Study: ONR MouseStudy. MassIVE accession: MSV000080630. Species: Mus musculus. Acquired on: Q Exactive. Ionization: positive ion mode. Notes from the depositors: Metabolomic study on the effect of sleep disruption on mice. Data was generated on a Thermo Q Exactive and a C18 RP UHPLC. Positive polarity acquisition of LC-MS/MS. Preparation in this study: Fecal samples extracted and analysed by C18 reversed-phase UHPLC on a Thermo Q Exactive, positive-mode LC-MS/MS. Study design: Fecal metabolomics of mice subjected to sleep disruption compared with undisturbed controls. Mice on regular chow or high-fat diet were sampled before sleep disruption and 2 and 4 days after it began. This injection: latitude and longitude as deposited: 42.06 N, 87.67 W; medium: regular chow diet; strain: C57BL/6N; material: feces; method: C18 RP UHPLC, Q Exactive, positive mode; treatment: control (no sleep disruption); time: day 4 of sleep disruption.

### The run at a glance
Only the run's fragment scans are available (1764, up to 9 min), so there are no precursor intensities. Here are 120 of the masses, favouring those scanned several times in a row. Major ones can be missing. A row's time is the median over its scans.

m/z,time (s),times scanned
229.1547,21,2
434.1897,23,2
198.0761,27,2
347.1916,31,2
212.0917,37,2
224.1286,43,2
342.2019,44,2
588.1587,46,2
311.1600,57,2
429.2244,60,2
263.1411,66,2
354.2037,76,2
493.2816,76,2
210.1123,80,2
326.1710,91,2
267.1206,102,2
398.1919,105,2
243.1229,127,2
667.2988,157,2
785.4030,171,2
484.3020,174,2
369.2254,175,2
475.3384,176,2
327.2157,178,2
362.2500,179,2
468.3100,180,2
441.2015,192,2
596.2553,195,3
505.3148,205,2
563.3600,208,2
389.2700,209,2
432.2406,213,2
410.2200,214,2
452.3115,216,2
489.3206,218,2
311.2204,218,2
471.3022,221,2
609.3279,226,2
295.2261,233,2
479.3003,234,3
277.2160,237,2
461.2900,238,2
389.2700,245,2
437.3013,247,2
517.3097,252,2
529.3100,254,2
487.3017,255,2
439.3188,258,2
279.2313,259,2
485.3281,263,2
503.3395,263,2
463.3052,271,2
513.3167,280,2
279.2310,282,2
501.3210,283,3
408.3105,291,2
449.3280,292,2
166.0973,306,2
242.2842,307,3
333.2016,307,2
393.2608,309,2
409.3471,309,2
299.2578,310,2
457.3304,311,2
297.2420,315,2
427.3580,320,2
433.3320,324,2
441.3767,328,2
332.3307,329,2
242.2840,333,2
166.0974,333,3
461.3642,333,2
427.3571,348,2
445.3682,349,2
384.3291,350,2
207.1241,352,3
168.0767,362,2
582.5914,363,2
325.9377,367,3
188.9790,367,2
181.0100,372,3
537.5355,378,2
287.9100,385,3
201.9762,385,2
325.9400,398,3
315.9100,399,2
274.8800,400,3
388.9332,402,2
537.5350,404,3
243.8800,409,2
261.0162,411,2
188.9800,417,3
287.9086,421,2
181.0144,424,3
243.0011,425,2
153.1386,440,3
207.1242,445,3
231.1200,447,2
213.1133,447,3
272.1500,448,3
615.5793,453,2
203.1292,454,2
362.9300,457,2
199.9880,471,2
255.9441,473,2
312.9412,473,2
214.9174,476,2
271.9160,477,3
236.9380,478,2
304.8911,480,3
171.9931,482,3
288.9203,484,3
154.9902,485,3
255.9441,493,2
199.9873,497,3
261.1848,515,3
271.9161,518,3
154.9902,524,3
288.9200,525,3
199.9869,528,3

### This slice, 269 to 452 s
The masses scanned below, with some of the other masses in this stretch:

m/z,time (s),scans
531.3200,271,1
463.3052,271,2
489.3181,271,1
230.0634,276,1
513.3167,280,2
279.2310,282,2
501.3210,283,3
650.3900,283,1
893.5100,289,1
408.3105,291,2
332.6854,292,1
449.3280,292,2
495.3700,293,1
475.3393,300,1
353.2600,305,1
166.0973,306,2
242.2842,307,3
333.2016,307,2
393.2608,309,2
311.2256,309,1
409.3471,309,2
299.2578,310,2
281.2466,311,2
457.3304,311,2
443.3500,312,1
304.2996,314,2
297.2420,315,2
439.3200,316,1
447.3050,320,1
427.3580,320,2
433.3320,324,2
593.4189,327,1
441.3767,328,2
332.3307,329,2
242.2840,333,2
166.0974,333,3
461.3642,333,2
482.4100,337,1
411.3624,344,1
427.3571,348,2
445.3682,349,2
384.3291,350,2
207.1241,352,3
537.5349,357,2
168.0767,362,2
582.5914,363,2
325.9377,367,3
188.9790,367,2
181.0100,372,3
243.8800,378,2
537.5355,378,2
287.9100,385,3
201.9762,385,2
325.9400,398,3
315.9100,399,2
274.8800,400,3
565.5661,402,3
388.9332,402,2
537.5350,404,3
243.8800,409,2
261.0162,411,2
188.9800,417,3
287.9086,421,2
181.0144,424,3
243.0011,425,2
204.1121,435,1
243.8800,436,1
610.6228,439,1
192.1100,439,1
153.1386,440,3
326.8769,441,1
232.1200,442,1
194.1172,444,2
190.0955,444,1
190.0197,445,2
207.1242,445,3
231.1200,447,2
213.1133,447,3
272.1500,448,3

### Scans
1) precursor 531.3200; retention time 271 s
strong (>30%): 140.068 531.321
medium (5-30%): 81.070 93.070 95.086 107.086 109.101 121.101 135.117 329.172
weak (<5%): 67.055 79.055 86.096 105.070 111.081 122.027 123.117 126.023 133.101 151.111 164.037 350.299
Low-mass fragments fit 135.117 C10H15+, 133.101 C10H13+, 123.117 C9H15+, 109.101 C8H13+, 107.086 C8H11+, 105.070 C8H9+, 95.086 C7H11+, 93.070 C7H9+, 86.096 C5H12N+, 81.070 C6H9+, 79.055 C6H7+, 67.055 C5H7+.

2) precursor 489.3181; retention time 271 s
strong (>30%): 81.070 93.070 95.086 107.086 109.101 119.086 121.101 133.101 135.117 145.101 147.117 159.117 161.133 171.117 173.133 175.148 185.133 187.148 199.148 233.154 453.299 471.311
Level 3: related to the [M+H-H2O]+ ion of Arjungenin, CC1(C)CCC2(C(=O)O)CCC3(C)C(=CCC4C5(C)CC(O)C(O)C(C)(CO)C5CCC43C)C2C1O, with +O -CH2 (+1.9793 Da). Ion formula C29H45O6+. The link is tentative.
Annotated peaks: 93.070 C7H9+; 95.086 C7H11+; 109.101 C8H13+; 119.086 C9H11+; 133.101 C10H13+; 135.117 C10H15+; 145.101 C11H13+; 147.117 C11H15+; 159.117 C12H15+; 161.133 C12H17+; 171.117 C13H15+; 173.133 C13H17+; 175.148 C13H19+; 185.133 C14H17+; 187.148 C14H19+; 199.148 C15H19+; 453.299 C29H41O4+ (2 H2O lost)

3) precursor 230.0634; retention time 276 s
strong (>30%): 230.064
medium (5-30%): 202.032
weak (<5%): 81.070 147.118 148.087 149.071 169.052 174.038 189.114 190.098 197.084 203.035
Ion C13H12NOS+, likely [M+H]+ of C13H11NOS; structure open. Confidence 0.88.
Ranked candidates for C13H11NOS [M+H]+: CCN1C(=O)c2cccc3c(S)ccc1c23 (in silico), p=13%; none of these, p=87%
Annotated peaks: 174.038 C10H8NS+ (C3H4O lost); 202.032 C11H8NOS+ (C2H4 lost); 230.064 precursor

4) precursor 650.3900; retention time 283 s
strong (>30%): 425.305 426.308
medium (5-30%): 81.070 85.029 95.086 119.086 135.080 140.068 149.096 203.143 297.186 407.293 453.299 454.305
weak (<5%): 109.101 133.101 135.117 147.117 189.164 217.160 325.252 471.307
Composition C35H56NO10+; not identified further. Confidence 0.98.
Annotated peaks: 81.070 C6H9+; 85.029 C4H5O2+; 95.086 C7H11+; 119.086 C9H11+; 135.080 C9H11O+; 149.096 C10H13O+; 203.143 C14H19O+; 297.186 C20H25O2+; 407.293 C28H39O2+; 425.305 C28H41O3+; 453.299 C29H41O4+ (C6H15NO6 lost)

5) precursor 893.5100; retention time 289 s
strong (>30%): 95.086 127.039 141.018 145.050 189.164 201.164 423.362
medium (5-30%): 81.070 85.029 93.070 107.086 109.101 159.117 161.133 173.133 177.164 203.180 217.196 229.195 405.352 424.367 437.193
Low-mass fragments fit 173.133 C13H17+, 161.133 C12H17+, 159.117 C12H15+, 109.101 C8H13+, 107.086 C8H11+, 95.086 C7H11+, 93.070 C7H9+, 85.029 C4H5O2+, 81.070 C6H9+.

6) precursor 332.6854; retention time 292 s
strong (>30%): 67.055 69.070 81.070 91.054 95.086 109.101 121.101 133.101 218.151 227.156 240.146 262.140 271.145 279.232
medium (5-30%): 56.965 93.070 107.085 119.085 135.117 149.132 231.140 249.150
Low-mass fragments fit 109.101 C8H13+, 107.085 C8H11+, 95.086 C7H11+, 93.070 C7H9+, 91.054 C7H7+, 81.070 C6H9+, 69.070 C5H9+, 67.055 C5H7+.

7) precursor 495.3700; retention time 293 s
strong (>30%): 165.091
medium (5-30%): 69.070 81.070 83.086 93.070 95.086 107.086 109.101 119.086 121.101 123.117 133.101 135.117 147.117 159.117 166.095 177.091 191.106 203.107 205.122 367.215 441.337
Ion C29H51O6+, likely [M+H]+ of C29H50O6; structure open. Confidence 0.91.
Annotated peaks: 69.070 C5H9+; 81.070 C6H9+; 83.086 C6H11+; 93.070 C7H9+; 95.086 C7H11+; 107.086 C8H11+; 109.101 C8H13+; 119.086 C9H11+; 123.117 C9H15+; 133.101 C10H13+; 135.117 C10H15+; 147.117 C11H15+; 159.117 C12H15+; 165.091 C10H13O2+; 177.091 C11H13O2+; 191.106 C12H15O2+; 203.107 C13H15O2+; 205.122 C13H17O2+; 441.337 C29H45O3+ (3 H2O lost)

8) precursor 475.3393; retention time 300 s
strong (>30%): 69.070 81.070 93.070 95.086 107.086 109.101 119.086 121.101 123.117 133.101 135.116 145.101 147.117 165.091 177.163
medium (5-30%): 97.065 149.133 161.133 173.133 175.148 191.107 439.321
Level 3: related to the [M+H]+ ion of a known compound, CC(C(O)C=CC(C)(C)O)C1CCC2(C)C3C(=O)C=C4C(CCC(O)C4(C)C)C3(C)CCC12C, with +O -CH2 (+1.9793 Da). That gives C29H46O5 ([M+H]+). The scaffold is a hypothesis.
Annotated peaks: 69.070 C5H9+; 81.070 C6H9+; 93.070 C7H9+; 95.086 C7H11+; 97.065 C6H9O+; 107.086 C8H11+; 109.101 C8H13+; 119.086 C9H11+; 123.117 C9H15+; 133.101 C10H13+; 135.116 C10H15+; 145.101 C11H13+; 147.117 C11H15+; 149.133 C11H17+; 161.133 C12H17+; 173.133 C13H17+; 175.148 C13H19+; 191.107 C12H15O2+

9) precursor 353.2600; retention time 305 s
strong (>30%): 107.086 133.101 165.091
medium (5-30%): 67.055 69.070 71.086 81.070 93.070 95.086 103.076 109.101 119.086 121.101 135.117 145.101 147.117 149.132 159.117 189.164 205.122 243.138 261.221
Ranked ion formulas (unconfirmed): C21H38O2P+, score 0.13. Low-mass fragments fit 159.117 C12H15+, 149.132 C11H17+, 147.117 C11H15+, 145.101 C11H13+, 135.117 C10H15+, 133.101 C10H13+, 119.086 C9H11+, 109.101 C8H13+, 107.086 C8H11+, 95.086 C7H11+, 93.070 C7H9+, 81.070 C6H9+, 71.086 C5H11+, 69.070 C5H9+, 67.055 C5H7+.

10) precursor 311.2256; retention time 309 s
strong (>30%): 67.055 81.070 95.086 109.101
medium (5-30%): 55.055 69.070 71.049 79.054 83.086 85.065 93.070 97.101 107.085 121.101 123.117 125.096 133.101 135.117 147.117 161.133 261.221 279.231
Low-mass fragments fit 161.133 C12H17+, 147.117 C11H15+, 135.117 C10H15+, 133.101 C10H13+, 123.117 C9H15+, 109.101 C8H13+, 107.085 C8H11+, 97.101 C7H13+, 95.086 C7H11+, 93.070 C7H9+, 83.086 C6H11+, 81.070 C6H9+, 79.054 C6H7+, 69.070 C5H9+, 67.055 C5H7+, 55.055 C4H7+.

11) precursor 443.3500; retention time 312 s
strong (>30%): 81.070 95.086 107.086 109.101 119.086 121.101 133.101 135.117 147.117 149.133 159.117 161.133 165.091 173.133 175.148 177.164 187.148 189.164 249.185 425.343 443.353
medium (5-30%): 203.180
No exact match. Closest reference: 22-Hydoxy-2-hopen-1-one, CC(C)(O)C1CCC2(C)C1CCC1(C)C2CCC2C3(C)C(=O)C=CC(C)(C)C3CCC21C ([M+H]+ 441.3727), shifted by +1.9793 (+O -CH2). That gives C29H46O3 ([M+H]+). The scaffold is a hypothesis.
Annotated peaks: 81.070 C6H9+; 95.086 C7H11+; 107.086 C8H11+; 109.101 C8H13+; 119.086 C9H11+; 133.101 C10H13+; 135.117 C10H15+; 147.117 C11H15+; 149.133 C11H17+; 159.117 C12H15+; 161.133 C12H17+; 173.133 C13H17+; 175.148 C13H19+; 177.164 C13H21+; 187.148 C14H19+; 189.164 C14H21+; 203.180 C15H23+; 425.343 C29H45O2+ (H2O lost); 443.353 precursor

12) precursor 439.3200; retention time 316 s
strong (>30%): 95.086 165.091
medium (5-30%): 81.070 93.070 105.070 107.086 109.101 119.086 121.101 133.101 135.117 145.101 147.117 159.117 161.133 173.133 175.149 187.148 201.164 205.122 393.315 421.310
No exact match. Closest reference: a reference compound, CC(=CCCC(C)C1CCC2(C)C3=CCC4C(C)(C)C(=O)CCC4(C)C3CCC12C)C(=O)O ([M+H]+ 455.3520), shifted by -16.0313 (-CH4). So [M+H]+ of C29H42O3. The scaffold is a hypothesis.
Annotated peaks: 81.070 C6H9+; 93.070 C7H9+; 95.086 C7H11+; 105.070 C8H9+; 107.086 C8H11+; 109.101 C8H13+; 119.086 C9H11+; 133.101 C10H13+; 135.117 C10H15+; 145.101 C11H13+; 147.117 C11H15+; 159.117 C12H15+; 161.133 C12H17+; 173.133 C13H17+; 175.149 C13H19+; 187.148 C14H19+; 201.164 C15H21+; 205.122 C13H17O2+; 421.310 C29H41O2+ (H2O lost)

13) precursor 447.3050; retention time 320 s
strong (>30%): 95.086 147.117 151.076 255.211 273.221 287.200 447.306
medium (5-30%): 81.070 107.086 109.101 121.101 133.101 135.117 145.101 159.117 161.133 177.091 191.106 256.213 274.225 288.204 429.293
Ranked ion formulas (unconfirmed): C22H43N2O7+, score 0.45. Mass differences fit H2O to 429.293. Low-mass fragments fit 161.133 C12H17+, 159.117 C12H15+, 147.117 C11H15+, 145.101 C11H13+, 135.117 C10H15+, 133.101 C10H13+, 109.101 C8H13+, 107.086 C8H11+, 95.086 C7H11+, 81.070 C6H9+.

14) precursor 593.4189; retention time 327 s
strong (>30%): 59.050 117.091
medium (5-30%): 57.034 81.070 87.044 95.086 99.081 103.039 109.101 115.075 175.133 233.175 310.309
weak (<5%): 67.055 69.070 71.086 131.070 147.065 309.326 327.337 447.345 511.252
Low-mass fragments fit 109.101 C8H13+, 103.039 C4H7O3+, 95.086 C7H11+, 87.044 C4H7O2+, 81.070 C6H9+, 59.050 C3H7O+, 57.034 C3H5O+.

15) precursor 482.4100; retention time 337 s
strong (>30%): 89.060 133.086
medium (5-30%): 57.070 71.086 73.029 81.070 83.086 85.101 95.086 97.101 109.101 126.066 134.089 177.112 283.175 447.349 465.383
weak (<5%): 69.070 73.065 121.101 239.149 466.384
Ion C25H56NO7+, likely [M+NH4]+ of C25H52O7; structure open. Confidence 0.98.
Annotated peaks: 57.070 C4H9+; 71.086 C5H11+; 73.029 C3H5O2+; 81.070 C6H9+; 83.086 C6H11+; 85.101 C6H13+; 95.086 C7H11+; 97.101 C7H13+; 109.101 C8H13+; 283.175 C12H27O7+ (C13H29N lost)

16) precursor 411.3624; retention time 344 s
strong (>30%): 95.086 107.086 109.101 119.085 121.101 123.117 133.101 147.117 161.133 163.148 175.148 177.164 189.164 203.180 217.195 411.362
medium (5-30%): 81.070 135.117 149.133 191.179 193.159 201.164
Composition C29H47O+; not identified further. Confidence 1.00.
Annotated peaks: 81.070 C6H9+; 95.086 C7H11+; 107.086 C8H11+; 109.101 C8H13+; 119.085 C9H11+; 123.117 C9H15+; 133.101 C10H13+; 135.117 C10H15+; 147.117 C11H15+; 149.133 C11H17+; 161.133 C12H17+; 163.148 C12H19+; 175.148 C13H19+; 177.164 C13H21+; 189.164 C14H21+; 191.179 C14H23+; 193.159 C13H21O+; 201.164 C15H21+; 203.180 C15H23+; 217.195 C16H25+ (C13H22O lost); 411.362 precursor

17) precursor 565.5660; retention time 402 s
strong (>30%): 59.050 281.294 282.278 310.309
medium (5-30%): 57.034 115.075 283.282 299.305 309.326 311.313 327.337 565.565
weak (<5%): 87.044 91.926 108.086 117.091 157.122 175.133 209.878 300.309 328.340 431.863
Ion C36H73N2O2+, likely [M+H]+ of C36H72N2O2; structure open. Confidence 1.00.
Ranked candidates for C36H72N2O2 [M+H]+: N-[2-(hexadecanoylamino)ethyl]octadecanamide, CCCCCCCCCCCCCCCCCC(=O)NCCNC(=O)CCCCCCCCCCCCCCC, p=56%; none of these, p=44%
Annotated peaks: 57.034 C3H5O+; 59.050 C3H7O+; 115.075 C6H11O2+; 117.091 C6H13O2+; 281.294 C18H37N2+; 282.278 C18H36NO+; 299.305 C18H39N2O+; 309.326 C20H41N2+; 310.309 C20H40NO+; 327.337 C20H43N2O+; 565.565 precursor

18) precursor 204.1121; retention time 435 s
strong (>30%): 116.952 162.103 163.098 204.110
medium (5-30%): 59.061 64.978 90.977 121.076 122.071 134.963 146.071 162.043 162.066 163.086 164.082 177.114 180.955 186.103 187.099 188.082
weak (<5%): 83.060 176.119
Mass differences fit H2O to 186.103, C2H2O to 162.103, C3H6 to 162.066. Low-mass fragments fit 83.060 C4H7N2+, 59.061 C2H7N2+.

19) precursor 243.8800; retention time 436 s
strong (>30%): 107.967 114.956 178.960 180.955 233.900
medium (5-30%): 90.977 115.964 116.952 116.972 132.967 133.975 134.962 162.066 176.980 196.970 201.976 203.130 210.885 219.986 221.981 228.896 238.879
Likely inorganic or metal-containing ion. Confidence 0.80.

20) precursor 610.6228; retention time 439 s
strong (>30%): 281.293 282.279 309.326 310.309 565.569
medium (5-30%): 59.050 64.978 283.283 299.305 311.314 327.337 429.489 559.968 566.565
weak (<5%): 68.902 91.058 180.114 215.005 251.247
Tentative composition C38H80N3O2+. This ion alone may not settle the call. Confidence 0.89.
Annotated peaks: 59.050 C3H7O+; 251.247 C16H31N2+; 281.293 C18H37N2+; 282.279 C18H36NO+; 299.305 C18H39N2O+; 309.326 C20H41N2+; 310.309 C20H40NO+; 327.337 C20H43N2O+; 565.569 C36H73N2O2+ (C2H7N lost); 566.565 C35H72N3O2+ (C3H8 lost)

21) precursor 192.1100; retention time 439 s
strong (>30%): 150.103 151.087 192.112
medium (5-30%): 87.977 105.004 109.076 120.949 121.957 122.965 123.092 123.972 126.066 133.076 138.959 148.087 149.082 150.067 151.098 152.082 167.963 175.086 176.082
Low-mass fragments fit 123.092 C7H11N2+, 109.076 C6H9N2+.

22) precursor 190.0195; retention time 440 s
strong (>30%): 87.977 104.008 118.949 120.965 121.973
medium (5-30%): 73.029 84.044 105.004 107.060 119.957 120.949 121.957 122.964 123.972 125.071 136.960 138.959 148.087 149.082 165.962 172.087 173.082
Unassigned.

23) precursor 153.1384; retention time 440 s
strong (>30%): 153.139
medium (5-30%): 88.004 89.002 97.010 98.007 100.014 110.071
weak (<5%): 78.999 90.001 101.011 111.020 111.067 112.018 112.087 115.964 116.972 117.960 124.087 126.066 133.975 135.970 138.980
Tentative composition C9H17N2+. The call may need more than this one scan.

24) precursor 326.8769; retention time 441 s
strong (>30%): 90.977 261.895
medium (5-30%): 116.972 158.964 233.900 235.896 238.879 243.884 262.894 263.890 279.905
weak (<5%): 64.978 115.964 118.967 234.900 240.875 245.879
Likely inorganic or metal-containing ion. Confidence 0.80.

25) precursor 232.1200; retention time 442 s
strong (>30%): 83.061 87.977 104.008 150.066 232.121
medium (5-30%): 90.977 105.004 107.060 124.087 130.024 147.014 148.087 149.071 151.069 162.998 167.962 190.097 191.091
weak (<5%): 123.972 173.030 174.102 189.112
Tentative composition C11H14N5O+. This scan alone may not settle the call.

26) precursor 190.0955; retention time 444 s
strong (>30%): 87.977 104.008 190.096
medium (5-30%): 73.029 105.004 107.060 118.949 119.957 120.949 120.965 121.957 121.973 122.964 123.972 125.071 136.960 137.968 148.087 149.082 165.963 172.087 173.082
Unassigned.

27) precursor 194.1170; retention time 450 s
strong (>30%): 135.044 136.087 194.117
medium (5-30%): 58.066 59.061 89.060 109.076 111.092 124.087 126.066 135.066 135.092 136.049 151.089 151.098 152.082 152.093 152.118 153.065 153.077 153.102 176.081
Tentative composition C11H16NO2+. This scan alone may not settle the call.

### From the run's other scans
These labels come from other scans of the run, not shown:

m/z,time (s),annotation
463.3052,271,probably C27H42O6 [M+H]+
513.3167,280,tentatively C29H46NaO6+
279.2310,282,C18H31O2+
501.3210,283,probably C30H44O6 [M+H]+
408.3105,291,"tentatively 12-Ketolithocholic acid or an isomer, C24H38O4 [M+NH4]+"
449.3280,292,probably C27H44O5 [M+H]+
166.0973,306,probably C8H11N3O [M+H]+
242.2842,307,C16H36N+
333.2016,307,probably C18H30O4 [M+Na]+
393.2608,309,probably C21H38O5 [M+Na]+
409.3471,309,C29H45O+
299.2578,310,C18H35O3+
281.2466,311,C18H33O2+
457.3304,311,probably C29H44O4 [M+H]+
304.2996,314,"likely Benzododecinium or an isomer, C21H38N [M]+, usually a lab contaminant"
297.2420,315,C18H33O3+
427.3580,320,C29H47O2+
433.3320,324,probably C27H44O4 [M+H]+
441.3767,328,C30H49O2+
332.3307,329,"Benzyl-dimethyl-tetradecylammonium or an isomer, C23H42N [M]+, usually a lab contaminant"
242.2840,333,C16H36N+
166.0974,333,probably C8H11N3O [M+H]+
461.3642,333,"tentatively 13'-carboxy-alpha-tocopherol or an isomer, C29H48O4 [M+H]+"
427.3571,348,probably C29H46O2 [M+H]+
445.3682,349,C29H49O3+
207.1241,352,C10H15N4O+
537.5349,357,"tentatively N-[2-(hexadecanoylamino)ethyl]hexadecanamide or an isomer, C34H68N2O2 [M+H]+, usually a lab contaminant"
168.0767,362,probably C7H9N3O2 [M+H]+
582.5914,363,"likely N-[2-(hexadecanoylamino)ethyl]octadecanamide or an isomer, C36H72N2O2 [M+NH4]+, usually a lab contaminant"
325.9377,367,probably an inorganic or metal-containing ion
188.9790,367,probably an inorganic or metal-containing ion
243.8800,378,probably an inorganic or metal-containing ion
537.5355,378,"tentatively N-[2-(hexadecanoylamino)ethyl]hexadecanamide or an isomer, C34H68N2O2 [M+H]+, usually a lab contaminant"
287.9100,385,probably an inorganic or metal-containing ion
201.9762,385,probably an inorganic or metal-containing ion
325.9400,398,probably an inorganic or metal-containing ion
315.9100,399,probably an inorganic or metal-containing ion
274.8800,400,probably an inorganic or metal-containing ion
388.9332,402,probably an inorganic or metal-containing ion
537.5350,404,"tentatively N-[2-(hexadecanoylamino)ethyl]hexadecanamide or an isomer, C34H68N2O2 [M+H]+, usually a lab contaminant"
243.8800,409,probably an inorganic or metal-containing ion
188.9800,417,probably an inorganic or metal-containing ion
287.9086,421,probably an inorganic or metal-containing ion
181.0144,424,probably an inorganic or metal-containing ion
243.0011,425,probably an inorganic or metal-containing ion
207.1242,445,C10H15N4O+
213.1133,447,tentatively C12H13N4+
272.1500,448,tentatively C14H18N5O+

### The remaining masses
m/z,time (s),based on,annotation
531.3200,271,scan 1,unassigned
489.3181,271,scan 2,C29H45O6+
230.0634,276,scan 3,probably C13H11NOS [M+H]+
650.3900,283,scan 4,C35H56NO10+
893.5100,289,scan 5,unassigned
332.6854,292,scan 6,unassigned
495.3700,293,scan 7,probably C29H50O6 [M+H]+
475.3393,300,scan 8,probably C29H46O5 [M+H]+
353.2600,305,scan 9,unassigned
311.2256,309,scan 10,unassigned
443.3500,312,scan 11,probably C29H46O3 [M+H]+
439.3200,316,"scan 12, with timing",probably [M+H-H2O]+ of the molecule that gives 457.3304 (C29H44O4)
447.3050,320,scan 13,unassigned
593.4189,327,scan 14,unassigned
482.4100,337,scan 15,probably C25H52O7 [M+NH4]+
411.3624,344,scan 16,C29H47O+
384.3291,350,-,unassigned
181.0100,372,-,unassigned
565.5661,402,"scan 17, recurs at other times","probably C36H72N2O2 [M+H]+ (perhaps background, or a peak's tail)"
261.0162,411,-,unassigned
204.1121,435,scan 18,unassigned
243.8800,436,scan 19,probably an inorganic or metal-containing ion
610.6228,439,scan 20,tentatively C38H80N3O2+
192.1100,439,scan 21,unassigned
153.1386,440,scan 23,tentatively C9H17N2+
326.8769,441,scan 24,probably an inorganic or metal-containing ion
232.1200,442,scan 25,tentatively C11H14N5O+
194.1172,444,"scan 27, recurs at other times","tentatively C11H16NO2+ (perhaps background, or a peak's tail)"
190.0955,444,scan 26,unassigned
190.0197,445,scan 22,unassigned
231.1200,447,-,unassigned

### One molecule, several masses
- At 311 s, 2 masses probably come from one molecule, C29H44O4: 457.3304 [M+H]+ and 439.3200 [M+H-H2O]+.